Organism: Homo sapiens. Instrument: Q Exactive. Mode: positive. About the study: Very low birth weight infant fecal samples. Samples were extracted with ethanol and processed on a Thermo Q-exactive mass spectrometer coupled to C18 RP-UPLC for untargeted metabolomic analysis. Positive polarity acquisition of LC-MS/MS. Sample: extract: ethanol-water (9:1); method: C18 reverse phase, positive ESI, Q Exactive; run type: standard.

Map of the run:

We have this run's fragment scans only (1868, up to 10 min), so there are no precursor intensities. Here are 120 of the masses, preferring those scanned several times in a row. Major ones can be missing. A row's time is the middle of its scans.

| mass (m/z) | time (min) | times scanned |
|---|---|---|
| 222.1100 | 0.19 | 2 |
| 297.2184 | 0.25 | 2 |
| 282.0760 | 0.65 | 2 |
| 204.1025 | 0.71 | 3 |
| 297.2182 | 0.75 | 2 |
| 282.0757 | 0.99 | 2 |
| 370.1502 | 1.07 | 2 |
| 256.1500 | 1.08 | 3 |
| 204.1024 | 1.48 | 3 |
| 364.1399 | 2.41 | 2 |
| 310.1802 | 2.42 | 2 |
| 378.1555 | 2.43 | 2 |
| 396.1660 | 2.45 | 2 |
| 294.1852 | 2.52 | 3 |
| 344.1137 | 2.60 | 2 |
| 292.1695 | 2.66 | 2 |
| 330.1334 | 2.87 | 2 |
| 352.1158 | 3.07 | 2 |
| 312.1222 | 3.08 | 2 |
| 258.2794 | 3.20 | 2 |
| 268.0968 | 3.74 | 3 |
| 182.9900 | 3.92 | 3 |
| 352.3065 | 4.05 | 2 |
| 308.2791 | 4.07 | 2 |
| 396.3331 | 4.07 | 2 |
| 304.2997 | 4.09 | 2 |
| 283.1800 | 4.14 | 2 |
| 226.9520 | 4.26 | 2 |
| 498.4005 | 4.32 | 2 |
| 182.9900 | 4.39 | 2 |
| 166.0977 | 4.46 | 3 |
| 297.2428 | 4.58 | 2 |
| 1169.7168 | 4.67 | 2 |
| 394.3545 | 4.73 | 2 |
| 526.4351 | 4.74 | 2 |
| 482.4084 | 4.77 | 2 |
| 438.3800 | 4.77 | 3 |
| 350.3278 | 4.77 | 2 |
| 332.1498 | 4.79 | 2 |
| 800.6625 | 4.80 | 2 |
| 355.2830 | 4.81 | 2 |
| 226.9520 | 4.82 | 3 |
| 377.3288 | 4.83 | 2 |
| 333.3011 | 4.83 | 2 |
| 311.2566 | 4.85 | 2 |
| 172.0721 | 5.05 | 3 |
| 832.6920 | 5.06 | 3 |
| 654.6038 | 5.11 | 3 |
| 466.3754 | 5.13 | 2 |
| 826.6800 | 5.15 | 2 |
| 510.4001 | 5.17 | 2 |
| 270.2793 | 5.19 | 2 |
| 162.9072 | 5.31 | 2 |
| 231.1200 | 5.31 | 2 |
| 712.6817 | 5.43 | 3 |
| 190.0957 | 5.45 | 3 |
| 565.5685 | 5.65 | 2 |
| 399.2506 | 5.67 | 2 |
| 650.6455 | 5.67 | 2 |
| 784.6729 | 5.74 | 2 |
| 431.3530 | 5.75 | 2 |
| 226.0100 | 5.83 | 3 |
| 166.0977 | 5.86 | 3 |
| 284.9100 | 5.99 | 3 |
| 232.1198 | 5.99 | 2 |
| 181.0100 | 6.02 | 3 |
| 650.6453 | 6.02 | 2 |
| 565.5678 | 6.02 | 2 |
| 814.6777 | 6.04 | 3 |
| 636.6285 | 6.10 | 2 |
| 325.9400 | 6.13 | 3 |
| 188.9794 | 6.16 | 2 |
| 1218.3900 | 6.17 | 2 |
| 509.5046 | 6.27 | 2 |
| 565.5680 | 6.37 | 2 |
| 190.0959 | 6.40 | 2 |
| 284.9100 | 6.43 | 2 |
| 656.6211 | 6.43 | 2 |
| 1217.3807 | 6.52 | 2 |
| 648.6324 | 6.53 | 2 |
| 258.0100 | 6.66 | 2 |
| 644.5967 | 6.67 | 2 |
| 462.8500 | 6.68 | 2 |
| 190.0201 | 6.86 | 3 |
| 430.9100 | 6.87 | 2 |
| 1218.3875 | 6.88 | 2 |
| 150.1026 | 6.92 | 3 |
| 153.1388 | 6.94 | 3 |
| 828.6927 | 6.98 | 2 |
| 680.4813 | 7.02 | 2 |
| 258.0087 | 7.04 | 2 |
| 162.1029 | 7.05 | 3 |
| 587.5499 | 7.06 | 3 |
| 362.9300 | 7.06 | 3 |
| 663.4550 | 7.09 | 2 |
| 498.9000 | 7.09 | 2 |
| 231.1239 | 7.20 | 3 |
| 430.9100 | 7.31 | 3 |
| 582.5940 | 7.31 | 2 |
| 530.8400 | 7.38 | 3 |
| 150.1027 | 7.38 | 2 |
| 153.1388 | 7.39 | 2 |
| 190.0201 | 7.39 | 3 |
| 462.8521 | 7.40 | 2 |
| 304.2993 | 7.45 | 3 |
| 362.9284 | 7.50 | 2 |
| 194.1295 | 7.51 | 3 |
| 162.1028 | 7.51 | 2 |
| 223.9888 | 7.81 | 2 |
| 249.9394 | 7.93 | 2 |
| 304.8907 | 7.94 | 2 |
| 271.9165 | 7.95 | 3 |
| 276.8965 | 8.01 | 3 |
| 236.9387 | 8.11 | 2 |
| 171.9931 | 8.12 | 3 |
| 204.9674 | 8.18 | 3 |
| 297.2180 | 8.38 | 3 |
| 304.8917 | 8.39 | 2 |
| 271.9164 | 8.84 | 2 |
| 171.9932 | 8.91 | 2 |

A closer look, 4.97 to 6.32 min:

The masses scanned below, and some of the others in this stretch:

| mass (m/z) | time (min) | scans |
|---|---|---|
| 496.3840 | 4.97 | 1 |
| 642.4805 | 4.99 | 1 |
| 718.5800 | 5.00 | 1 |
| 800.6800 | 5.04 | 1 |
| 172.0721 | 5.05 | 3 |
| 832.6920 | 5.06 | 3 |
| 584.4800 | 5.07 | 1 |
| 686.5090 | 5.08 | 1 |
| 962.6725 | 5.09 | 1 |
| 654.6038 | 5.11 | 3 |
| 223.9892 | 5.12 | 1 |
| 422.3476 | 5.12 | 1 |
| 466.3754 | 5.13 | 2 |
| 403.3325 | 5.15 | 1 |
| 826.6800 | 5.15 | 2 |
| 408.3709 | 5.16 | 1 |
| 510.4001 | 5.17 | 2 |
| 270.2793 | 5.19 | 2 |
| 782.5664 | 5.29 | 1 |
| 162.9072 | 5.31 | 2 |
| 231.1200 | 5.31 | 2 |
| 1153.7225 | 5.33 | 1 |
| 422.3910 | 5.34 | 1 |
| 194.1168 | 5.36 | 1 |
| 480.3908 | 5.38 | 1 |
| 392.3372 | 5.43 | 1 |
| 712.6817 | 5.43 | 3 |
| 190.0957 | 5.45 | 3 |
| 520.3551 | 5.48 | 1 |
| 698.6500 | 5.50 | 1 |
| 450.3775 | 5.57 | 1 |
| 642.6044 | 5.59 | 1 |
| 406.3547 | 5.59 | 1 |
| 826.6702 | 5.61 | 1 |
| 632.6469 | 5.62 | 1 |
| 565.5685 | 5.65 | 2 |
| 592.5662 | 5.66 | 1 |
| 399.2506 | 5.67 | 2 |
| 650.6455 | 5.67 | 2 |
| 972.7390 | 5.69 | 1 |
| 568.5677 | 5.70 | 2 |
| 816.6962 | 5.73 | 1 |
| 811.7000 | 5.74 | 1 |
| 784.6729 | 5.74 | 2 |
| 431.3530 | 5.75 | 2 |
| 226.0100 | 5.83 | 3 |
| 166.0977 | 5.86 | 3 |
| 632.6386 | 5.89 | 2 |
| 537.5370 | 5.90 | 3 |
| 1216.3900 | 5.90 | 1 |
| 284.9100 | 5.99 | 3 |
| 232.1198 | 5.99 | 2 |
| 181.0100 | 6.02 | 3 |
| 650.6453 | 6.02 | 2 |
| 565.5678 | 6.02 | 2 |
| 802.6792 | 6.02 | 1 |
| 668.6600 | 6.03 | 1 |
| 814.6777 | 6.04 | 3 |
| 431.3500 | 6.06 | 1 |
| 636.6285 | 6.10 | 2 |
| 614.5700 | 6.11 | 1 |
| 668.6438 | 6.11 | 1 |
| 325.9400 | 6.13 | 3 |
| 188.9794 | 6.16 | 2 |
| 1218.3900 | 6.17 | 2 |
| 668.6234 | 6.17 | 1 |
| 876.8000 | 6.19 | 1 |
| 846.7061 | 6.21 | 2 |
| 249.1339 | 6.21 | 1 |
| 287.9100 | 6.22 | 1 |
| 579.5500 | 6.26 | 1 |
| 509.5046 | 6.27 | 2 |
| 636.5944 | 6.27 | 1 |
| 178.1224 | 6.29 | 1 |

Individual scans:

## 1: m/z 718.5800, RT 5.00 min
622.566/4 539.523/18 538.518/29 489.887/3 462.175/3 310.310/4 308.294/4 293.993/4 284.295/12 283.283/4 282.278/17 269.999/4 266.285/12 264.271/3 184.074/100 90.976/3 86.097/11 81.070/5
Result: Precursor loses C6H12O6 to 538.518. By mass alone: 86.097 C5H12N+, 81.070 C6H9+. Candidate ion formulas, none certain: C40H81NO7P+ 0.20.

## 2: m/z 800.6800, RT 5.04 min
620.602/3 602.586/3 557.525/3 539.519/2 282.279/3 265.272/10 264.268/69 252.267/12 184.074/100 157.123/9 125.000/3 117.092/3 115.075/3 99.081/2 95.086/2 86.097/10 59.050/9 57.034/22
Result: By mass alone: 86.097 C5H12N+, 59.050 C3H7O+, 57.034 C3H5O+.

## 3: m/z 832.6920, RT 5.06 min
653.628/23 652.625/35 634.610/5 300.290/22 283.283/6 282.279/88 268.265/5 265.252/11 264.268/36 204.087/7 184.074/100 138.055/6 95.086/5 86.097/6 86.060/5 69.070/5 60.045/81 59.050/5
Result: Precursor loses C6H12O6 to 652.625. By mass alone: 86.097 C5H12N+, 69.070 C5H9+, 60.045 C2H6NO+.

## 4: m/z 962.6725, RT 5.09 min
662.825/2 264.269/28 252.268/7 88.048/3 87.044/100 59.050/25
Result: By mass alone: 87.044 C4H7O2+, 59.050 C3H7O+.

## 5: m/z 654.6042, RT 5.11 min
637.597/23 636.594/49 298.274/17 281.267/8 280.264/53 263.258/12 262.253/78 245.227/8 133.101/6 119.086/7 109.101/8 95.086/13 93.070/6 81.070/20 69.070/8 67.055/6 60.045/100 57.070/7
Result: Likely formula C40H79NO5 ([M+H]+, ion C40H80NO5+). Confidence 0.97. Likely class: Sphingolipids.
Assigned peaks: 636.594: C40H78NO4+ (H2O lost); 298.274: C18H36NO2+; 280.264: C18H34NO+; 262.253: C18H32N+; 245.227: C18H29+; 133.101: C10H13+; 119.086: C9H11+; 109.101: C8H13+; 95.086: C7H11+; 93.070: C7H9+; 81.070: C6H9+; 69.070: C5H9+; 67.055: C5H7+; 60.045: C2H6NO+; 57.070: C4H9+

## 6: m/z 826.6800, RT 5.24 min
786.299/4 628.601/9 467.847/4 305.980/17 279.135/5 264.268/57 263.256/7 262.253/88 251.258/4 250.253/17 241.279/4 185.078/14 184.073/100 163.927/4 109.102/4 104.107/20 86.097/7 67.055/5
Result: By mass alone: 104.107 C5H14NO+, 86.097 C5H12N+, 67.055 C5H7+. Commonly read as 104.107 (choline), though other structures fit.

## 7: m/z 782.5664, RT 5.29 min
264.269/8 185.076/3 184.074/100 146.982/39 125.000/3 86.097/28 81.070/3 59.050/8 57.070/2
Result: Ion formula C42H82NNaO8P+; adduct and structure open. Confidence 0.95. Likely class: Glycerophospholipids.
Assigned peaks: 264.269: C18H34N+; 146.982: C2H5NaO4P+; 86.097: C5H12N+; 59.050: C3H7O+

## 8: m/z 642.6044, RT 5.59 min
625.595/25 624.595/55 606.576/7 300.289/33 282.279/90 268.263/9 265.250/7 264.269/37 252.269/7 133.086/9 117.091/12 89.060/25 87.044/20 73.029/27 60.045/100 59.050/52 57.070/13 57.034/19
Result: [M+H]+ of Cer 39:0;O4, C39H79NO5. Confidence 0.93.
Assigned peaks: 624.595: C39H78NO4+ (H2O lost); 300.289: C18H38NO2+; 282.279: C18H36NO+; 268.263: C17H34NO+; 264.269: C18H34N+; 252.269: C17H34N+; 117.091: C6H13O2+; 87.044: C4H7O2+; 73.029: C3H5O2+; 60.045: C2H6NO+; 59.050: C3H7O+; 57.070: C4H9+; 57.034: C3H5O+

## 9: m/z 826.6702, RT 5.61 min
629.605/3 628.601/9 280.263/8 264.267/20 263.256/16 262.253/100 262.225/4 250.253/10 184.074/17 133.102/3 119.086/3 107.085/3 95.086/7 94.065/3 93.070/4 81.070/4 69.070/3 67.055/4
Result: Likely formula C48H91NO9 ([M+H]+, ion C48H92NO9+). Confidence 0.95. Likely class: Sphingolipids.
Assigned peaks: 628.601: C42H78NO2+; 280.263: C18H34NO+; 264.267: C18H34N+; 262.253: C18H32N+; 250.253: C17H32N+; 95.086: C7H11+

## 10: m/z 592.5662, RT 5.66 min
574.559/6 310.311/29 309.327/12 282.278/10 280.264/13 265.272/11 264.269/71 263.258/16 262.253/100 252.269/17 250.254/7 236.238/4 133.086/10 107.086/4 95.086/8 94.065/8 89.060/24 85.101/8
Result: Fragments are those of a ceramide. Mass fits Cer 38:2;O2, C38H73NO3, as [M+H]+. Sum composition; the individual chains are not resolved.
Assigned peaks: 574.559: C38H72NO2+ (H2O lost); 310.311: C20H40NO+; 282.278: C18H36NO+; 280.264: C18H34NO+; 264.269: C18H34N+; 262.253: C18H32N+; 252.269: C17H34N+; 250.254: C17H32N+; 236.238: C16H30N+; 107.086: C8H11+; 95.086: C7H11+; 94.065: C6H8N+; 85.101: C6H13+

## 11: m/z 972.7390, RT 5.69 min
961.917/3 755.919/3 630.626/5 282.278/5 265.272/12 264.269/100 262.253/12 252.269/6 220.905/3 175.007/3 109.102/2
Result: Likely the lipid Hex2Cer 42:2;O2 (C54H101NO13, [M+H]+). This scan alone may not settle the call. Confidence 0.87.
Assigned peaks: 282.278: C18H36NO+; 264.269: C18H34N+; 262.253: C18H32N+; 252.269: C17H34N+

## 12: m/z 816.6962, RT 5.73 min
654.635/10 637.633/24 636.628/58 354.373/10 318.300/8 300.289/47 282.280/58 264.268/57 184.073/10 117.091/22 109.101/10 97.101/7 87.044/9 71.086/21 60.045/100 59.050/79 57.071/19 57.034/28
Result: By mass alone: 109.101 C8H13+, 97.101 C7H13+, 87.044 C4H7O2+, 71.086 C5H11+, 60.045 C2H6NO+, 59.050 C3H7O+, 57.071 C4H9+, 57.034 C3H5O+.

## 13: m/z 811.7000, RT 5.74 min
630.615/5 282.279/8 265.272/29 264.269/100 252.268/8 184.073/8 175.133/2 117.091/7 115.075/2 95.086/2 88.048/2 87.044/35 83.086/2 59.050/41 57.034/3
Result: By mass alone: 87.044 C4H7O2+, 59.050 C3H7O+.

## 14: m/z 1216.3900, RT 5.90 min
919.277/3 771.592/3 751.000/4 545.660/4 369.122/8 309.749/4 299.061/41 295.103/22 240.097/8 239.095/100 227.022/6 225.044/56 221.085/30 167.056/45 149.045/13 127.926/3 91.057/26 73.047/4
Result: Likely siloxane background ion. Confidence 0.95.

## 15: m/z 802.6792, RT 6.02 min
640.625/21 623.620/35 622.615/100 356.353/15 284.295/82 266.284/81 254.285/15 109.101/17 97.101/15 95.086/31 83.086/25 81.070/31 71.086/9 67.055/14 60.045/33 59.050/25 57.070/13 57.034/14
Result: [M+H]+ of HexCer 40:0;O3, C46H91NO9. Confidence 0.93.
Assigned peaks: 640.625: C40H82NO4+; 622.615: C40H80NO3+; 356.353: C22H46NO2+; 284.295: C18H38NO+; 266.284: C18H36N+; 254.285: C17H36N+; 109.101: C8H13+; 97.101: C7H13+; 95.086: C7H11+; 83.086: C6H11+; 81.070: C6H9+; 71.086: C5H11+; 67.055: C5H7+; 60.045: C2H6NO+; 59.050: C3H7O+; 57.070: C4H9+; 57.034: C3H5O+

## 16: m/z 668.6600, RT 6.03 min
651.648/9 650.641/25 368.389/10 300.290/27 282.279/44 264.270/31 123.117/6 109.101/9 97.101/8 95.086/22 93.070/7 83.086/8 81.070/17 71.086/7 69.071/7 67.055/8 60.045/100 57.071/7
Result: Likely the lipid Cer 42:0;O3 (C42H85NO4, [M+H]+). Confidence 0.71.
Assigned peaks: 650.641: C42H84NO3+ (H2O lost); 368.389: C24H50NO+; 300.290: C18H38NO2+; 282.279: C18H36NO+; 264.270: C18H34N+; 123.117: C9H15+; 109.101: C8H13+; 97.101: C7H13+; 95.086: C7H11+; 93.070: C7H9+; 83.086: C6H11+; 81.070: C6H9+; 71.086: C5H11+; 69.071: C5H9+; 67.055: C5H7+; 60.045: C2H6NO+; 57.071: C4H9+

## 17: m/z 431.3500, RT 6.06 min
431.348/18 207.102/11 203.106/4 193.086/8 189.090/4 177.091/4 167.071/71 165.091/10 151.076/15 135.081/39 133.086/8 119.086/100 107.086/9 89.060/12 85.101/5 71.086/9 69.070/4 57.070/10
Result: Tentative composition C28H47O3+. Confidence 0.57.
Possible structures for C28H46O3 [M+H]+ (probability): CC(=CCC1=C(O)C(C)=C(C)C(=O)C1=O)CCCC(C)CCCC(C)CCCC(C)C 0.15; CC1=C(C)C2=C(CCC(C)(CCCC(C)CCCC(C)CCCC(C)C)O2)C(=O)C1=O 0.13; not listed 0.72
Assigned peaks: 431.348: C28H47O3+ precursor; 207.102: C12H15O3+; 203.106: C13H15O2+; 193.086: C11H13O3+; 189.090: C12H13O2+; 167.071: C9H11O3+; 165.091: C10H13O2+; 151.076: C9H11O2+; 135.081: C9H11O+; 119.086: C9H11+; 107.086: C8H11+; 85.101: C6H13+; 71.086: C5H11+; 57.070: C4H9+

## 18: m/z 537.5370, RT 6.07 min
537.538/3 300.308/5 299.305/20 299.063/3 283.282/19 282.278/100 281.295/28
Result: Tentatively N-[2-(hexadecanoylamino)ethyl]hexadecanamide, CCCCCCCCCCCCCCCC(=O)NCCNC(=O)CCCCCCCCCCCCCCC or a related isomer (C34H68N2O2, [M+H]+). Confidence 0.68. Likely class: Fatty Acyls.
Assigned peaks: 537.538: C34H69N2O2+ precursor; 299.305: C18H39N2O+; 282.278: C18H36NO+; 281.295: C18H37N2+

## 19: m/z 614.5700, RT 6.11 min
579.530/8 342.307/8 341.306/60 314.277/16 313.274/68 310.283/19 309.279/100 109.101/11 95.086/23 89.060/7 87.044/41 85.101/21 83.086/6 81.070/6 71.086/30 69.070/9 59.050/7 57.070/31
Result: Lipid: DG 16:0_18:0 (C37H72O5, [M+NH4]+).
Assigned peaks: 341.306: C21H41O3+; 313.274: C19H37O3+; 309.279: C20H37O2+; 109.101: C8H13+; 95.086: C7H11+; 87.044: C4H7O2+; 85.101: C6H13+; 83.086: C6H11+; 81.070: C6H9+; 71.086: C5H11+; 69.070: C5H9+; 59.050: C3H7O+; 57.070: C4H9+

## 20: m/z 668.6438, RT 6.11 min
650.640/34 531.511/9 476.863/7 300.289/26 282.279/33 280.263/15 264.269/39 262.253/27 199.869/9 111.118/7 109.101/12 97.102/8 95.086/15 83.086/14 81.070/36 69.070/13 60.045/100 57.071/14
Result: By mass alone: 111.118 C8H15+, 109.101 C8H13+, 97.102 C7H13+, 95.086 C7H11+, 83.086 C6H11+, 81.070 C6H9+, 69.070 C5H9+, 60.045 C2H6NO+, 57.071 C4H9+.

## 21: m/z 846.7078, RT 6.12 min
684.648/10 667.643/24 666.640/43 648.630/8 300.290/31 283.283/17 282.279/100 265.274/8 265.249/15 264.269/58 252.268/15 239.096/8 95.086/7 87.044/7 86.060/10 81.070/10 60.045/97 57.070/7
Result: Likely formula C48H95NO10 ([M+H]+, ion C48H96NO10+). Confidence 0.96.
Assigned peaks: 684.648: C42H86NO5+; 667.643: C46H83O2+; 666.640: C42H84NO4+; 648.630: C42H82NO3+; 300.290: C18H38NO2+; 282.279: C18H36NO+; 264.269: C18H34N+; 252.268: C17H34N+; 95.086: C7H11+; 87.044: C4H7O2+; 86.060: C4H8NO+; 81.070: C6H9+; 60.045: C2H6NO+; 57.070: C4H9+

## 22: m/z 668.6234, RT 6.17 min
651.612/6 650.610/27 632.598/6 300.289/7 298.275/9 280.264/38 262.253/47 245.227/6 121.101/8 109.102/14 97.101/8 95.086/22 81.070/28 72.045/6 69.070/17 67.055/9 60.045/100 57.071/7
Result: Likely formula C41H81NO5 ([M+H]+, ion C41H82NO5+). Confidence 0.96. Likely class: Sphingolipids.
Assigned peaks: 650.610: C41H80NO4+ (H2O lost); 632.598: C41H78NO3+ (2 H2O lost); 300.289: C18H38NO2+; 298.275: C18H36NO2+; 280.264: C18H34NO+; 262.253: C18H32N+; 245.227: C18H29+; 121.101: C9H13+; 109.102: C8H13+; 97.101: C7H13+; 95.086: C7H11+; 81.070: C6H9+; 72.045: C3H6NO+; 69.070: C5H9+; 67.055: C5H7+; 60.045: C2H6NO+; 57.071: C4H9+

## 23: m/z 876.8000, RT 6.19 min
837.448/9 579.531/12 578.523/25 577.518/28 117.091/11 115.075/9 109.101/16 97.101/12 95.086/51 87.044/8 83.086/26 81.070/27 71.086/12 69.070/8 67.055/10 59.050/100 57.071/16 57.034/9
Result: Tentative composition C55H106NO6+.
Assigned peaks: 577.518: C37H69O4+; 117.091: C6H13O2+; 115.075: C6H11O2+; 109.101: C8H13+; 97.101: C7H13+; 95.086: C7H11+; 87.044: C4H7O2+; 83.086: C6H11+; 81.070: C6H9+; 71.086: C5H11+; 69.070: C5H9+; 67.055: C5H7+; 59.050: C3H7O+; 57.071: C4H9+; 57.034: C3H5O+

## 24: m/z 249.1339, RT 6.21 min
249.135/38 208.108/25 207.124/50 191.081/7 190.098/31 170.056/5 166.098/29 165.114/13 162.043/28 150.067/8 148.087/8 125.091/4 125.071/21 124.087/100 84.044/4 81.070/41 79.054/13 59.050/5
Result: Tentative composition C12H17N4O2+. Another ion of the same compound would help confirm this. Confidence 0.85.
Assigned peaks: 249.135: C12H17N4O2+ precursor; 208.108: C10H14N3O2+ (C2H3N lost); 207.124: C10H15N4O+ (C2H2O lost); 191.081: C10H11N2O2+ (C2H6N2 lost); 190.098: C10H12N3O+ (C2H5NO lost); 166.098: C8H12N3O+ (C4H5NO lost); 165.114: C8H13N4+ (C4H4O2 lost); 162.043: C8H6N2O2+•; 150.067: C7H8N3O+ (C5H9NO lost); 148.087: C8H10N3+; 125.071: C6H9N2O+; 124.087: C6H10N3+; 84.044: C4H6NO+; 81.070: C6H9+; 79.054: C6H7+; 59.050: C3H7O+

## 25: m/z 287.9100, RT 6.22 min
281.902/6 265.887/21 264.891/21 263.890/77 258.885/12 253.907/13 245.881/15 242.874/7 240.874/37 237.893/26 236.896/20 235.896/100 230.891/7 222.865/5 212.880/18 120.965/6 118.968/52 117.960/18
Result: Likely inorganic or metal-containing ion. Confidence 0.80.

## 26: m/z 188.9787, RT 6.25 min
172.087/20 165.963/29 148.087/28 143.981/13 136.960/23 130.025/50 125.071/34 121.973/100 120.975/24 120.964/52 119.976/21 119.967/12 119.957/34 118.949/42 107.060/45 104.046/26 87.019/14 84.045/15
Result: Likely inorganic or metal-containing ion. This scan alone may not settle the call. Confidence 0.77.

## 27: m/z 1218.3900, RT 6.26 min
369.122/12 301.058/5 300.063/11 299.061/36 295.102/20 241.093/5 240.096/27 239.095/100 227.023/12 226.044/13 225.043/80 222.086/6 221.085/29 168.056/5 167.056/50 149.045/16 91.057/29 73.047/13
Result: Likely siloxane background ion. Confidence 0.95.

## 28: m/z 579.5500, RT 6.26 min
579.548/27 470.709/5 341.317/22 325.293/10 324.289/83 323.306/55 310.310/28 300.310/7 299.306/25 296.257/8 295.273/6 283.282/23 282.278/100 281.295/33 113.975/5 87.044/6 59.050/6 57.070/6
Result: Likely formula C36H70N2O3 ([M+H]+, ion C36H71N2O3+). Confidence 0.83.
Possible structures for C36H70N2O3 [M+H]+ (probability): CCCCCCCCCCCCCCCC(=O)NCCN(C(C)=O)C(=O)CCCCCCCCCCCCCCC (in silico) 0.13; CCCCCCCCCCCCCCCC(=O)N(CCNC(C)=O)C(=O)CCCCCCCCCCCCCCC (in silico) 0.03; not listed 0.84
Assigned peaks: 579.548: C36H71N2O3+ precursor; 341.317: C20H41N2O2+; 324.289: C20H38NO2+; 323.306: C20H39N2O+; 310.310: C20H40NO+; 299.306: C18H39N2O+; 296.257: C18H34NO2+; 295.273: C18H35N2O+; 282.278: C18H36NO+; 281.295: C18H37N2+; 87.044: C4H7O2+; 59.050: C3H7O+; 57.070: C4H9+

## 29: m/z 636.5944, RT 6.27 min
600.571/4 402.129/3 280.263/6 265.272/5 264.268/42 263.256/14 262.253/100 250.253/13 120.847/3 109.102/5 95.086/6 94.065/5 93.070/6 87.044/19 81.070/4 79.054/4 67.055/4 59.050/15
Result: Likely formula C40H77NO4 ([M+H]+, ion C40H78NO4+). Confidence 0.96.
Assigned peaks: 280.263: C18H34NO+; 264.268: C18H34N+; 262.253: C18H32N+; 250.253: C17H32N+; 109.102: C8H13+; 95.086: C7H11+; 94.065: C6H8N+; 93.070: C7H9+; 87.044: C4H7O2+; 81.070: C6H9+; 59.050: C3H7O+

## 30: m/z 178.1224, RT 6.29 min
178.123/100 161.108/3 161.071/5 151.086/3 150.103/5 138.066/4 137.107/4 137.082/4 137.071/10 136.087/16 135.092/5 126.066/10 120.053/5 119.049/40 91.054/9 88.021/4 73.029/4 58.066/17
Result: Tentative composition C11H16NO+. Confidence 0.66.
Possible structures for C11H16NO [M]+ (probability): (2-formylphenyl)methyl-trimethylazanium, C[N+](C)(C)Cc1ccccc1C=O 0.08; (3-formylphenyl)methyl-trimethylazanium, C[N+](C)(C)Cc1cccc(C=O)c1 0.06; (4-formylphenyl)methyl-trimethylazanium, C[N+](C)(C)Cc1ccc(C=O)cc1 0.03; not listed 0.83
Assigned peaks: 178.123: C11H16NO+ precursor; 119.049: C8H7O+ (C3H9N lost); 91.054: C7H7+ (C4H9NO lost); 58.066: C3H8N+

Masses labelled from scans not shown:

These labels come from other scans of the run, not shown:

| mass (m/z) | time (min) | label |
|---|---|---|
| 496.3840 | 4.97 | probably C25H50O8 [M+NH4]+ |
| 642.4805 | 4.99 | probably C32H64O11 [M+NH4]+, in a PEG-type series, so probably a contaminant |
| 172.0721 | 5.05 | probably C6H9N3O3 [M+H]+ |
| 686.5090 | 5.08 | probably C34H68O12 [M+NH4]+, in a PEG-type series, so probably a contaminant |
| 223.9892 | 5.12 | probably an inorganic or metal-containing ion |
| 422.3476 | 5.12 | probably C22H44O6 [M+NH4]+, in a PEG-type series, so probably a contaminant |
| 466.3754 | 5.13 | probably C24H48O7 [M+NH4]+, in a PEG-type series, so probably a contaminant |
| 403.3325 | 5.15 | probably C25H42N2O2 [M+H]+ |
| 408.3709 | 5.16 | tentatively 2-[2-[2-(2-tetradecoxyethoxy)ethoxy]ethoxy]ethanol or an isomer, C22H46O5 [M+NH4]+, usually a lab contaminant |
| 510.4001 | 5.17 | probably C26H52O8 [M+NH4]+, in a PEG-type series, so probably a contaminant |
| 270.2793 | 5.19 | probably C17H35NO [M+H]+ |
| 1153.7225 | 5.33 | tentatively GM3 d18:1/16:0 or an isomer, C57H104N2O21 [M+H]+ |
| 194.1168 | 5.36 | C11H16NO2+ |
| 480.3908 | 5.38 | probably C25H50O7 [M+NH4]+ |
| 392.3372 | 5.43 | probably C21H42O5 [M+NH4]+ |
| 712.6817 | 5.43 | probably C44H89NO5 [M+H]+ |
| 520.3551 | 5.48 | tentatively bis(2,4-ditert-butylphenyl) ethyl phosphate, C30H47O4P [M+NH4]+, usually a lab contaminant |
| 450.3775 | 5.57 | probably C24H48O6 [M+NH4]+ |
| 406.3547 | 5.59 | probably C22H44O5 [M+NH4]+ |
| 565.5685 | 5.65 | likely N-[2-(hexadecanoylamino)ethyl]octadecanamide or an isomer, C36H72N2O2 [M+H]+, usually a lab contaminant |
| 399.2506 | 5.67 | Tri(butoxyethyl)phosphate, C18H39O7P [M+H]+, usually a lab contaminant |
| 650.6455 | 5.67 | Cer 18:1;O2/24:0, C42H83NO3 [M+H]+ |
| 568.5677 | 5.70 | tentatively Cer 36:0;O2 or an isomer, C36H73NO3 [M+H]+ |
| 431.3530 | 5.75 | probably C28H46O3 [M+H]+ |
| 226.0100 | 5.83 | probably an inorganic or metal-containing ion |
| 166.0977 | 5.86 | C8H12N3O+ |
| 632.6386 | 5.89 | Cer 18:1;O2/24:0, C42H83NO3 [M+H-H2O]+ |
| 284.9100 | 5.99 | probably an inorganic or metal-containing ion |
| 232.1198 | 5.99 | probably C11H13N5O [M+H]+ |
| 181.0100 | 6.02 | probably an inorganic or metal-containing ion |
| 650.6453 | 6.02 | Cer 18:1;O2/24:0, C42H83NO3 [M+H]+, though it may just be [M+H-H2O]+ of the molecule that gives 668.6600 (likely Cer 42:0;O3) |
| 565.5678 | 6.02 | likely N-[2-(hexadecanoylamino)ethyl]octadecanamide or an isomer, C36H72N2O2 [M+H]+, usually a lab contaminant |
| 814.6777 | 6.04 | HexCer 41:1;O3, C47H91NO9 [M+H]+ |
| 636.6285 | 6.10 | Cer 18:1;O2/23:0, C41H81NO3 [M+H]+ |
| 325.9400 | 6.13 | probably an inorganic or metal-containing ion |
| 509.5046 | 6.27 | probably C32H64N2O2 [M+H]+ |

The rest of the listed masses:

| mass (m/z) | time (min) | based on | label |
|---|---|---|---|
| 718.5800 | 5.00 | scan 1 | unassigned |
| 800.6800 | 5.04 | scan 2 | unassigned |
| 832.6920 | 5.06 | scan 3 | unassigned |
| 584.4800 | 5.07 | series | likely a PEG-type polymer or detergent, in a series with steps of C2H4O |
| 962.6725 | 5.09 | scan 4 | unassigned |
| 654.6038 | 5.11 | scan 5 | probably C40H79NO5 [M+H]+ |
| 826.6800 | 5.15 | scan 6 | unassigned |
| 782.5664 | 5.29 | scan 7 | C42H82NNaO8P+ |
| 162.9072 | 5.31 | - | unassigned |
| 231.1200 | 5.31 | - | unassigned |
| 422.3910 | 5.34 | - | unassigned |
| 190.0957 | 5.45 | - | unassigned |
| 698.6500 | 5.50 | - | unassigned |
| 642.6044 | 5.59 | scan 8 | Cer 39:0;O4, C39H79NO5 [M+H]+ |
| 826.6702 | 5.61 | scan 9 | probably C48H91NO9 [M+H]+ |
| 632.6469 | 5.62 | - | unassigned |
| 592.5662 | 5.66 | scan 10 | Cer 38:2;O2, C38H73NO3 [M+H]+ |
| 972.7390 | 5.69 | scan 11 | likely Hex2Cer 42:2;O2, C54H101NO13 [M+H]+ |
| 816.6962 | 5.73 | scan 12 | unassigned |
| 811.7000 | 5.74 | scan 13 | unassigned |
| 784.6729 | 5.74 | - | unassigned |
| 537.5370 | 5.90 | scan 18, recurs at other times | tentatively N-[2-(hexadecanoylamino)ethyl]hexadecanamide or an isomer, C34H68N2O2 [M+H]+, usually a lab contaminant (perhaps background, or a peak's tail) |
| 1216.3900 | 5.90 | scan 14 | probably a siloxane background ion |
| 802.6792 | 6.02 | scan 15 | HexCer 40:0;O3, C46H91NO9 [M+H]+ |
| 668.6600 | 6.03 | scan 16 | likely Cer 42:0;O3, C42H85NO4 [M+H]+ |
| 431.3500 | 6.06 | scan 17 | tentatively C28H47O3+ |
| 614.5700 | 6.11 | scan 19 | DG 16:0_18:0, C37H72O5 [M+NH4]+ |
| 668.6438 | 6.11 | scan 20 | unassigned |
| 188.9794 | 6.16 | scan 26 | probably an inorganic or metal-containing ion |
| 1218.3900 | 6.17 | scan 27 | probably a siloxane background ion |
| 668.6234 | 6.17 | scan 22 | probably C41H81NO5 [M+H]+ |
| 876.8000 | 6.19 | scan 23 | tentatively C55H106NO6+ |
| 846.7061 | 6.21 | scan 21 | probably C48H95NO10 [M+H]+ |
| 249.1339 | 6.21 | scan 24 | tentatively C12H17N4O2+ |
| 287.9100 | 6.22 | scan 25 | probably an inorganic or metal-containing ion |
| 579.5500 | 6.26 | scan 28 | probably C36H70N2O3 [M+H]+ |
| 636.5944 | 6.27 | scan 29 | probably C40H77NO4 [M+H]+ |
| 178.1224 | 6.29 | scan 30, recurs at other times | tentatively C11H16NO+ (perhaps background, or a peak's tail) |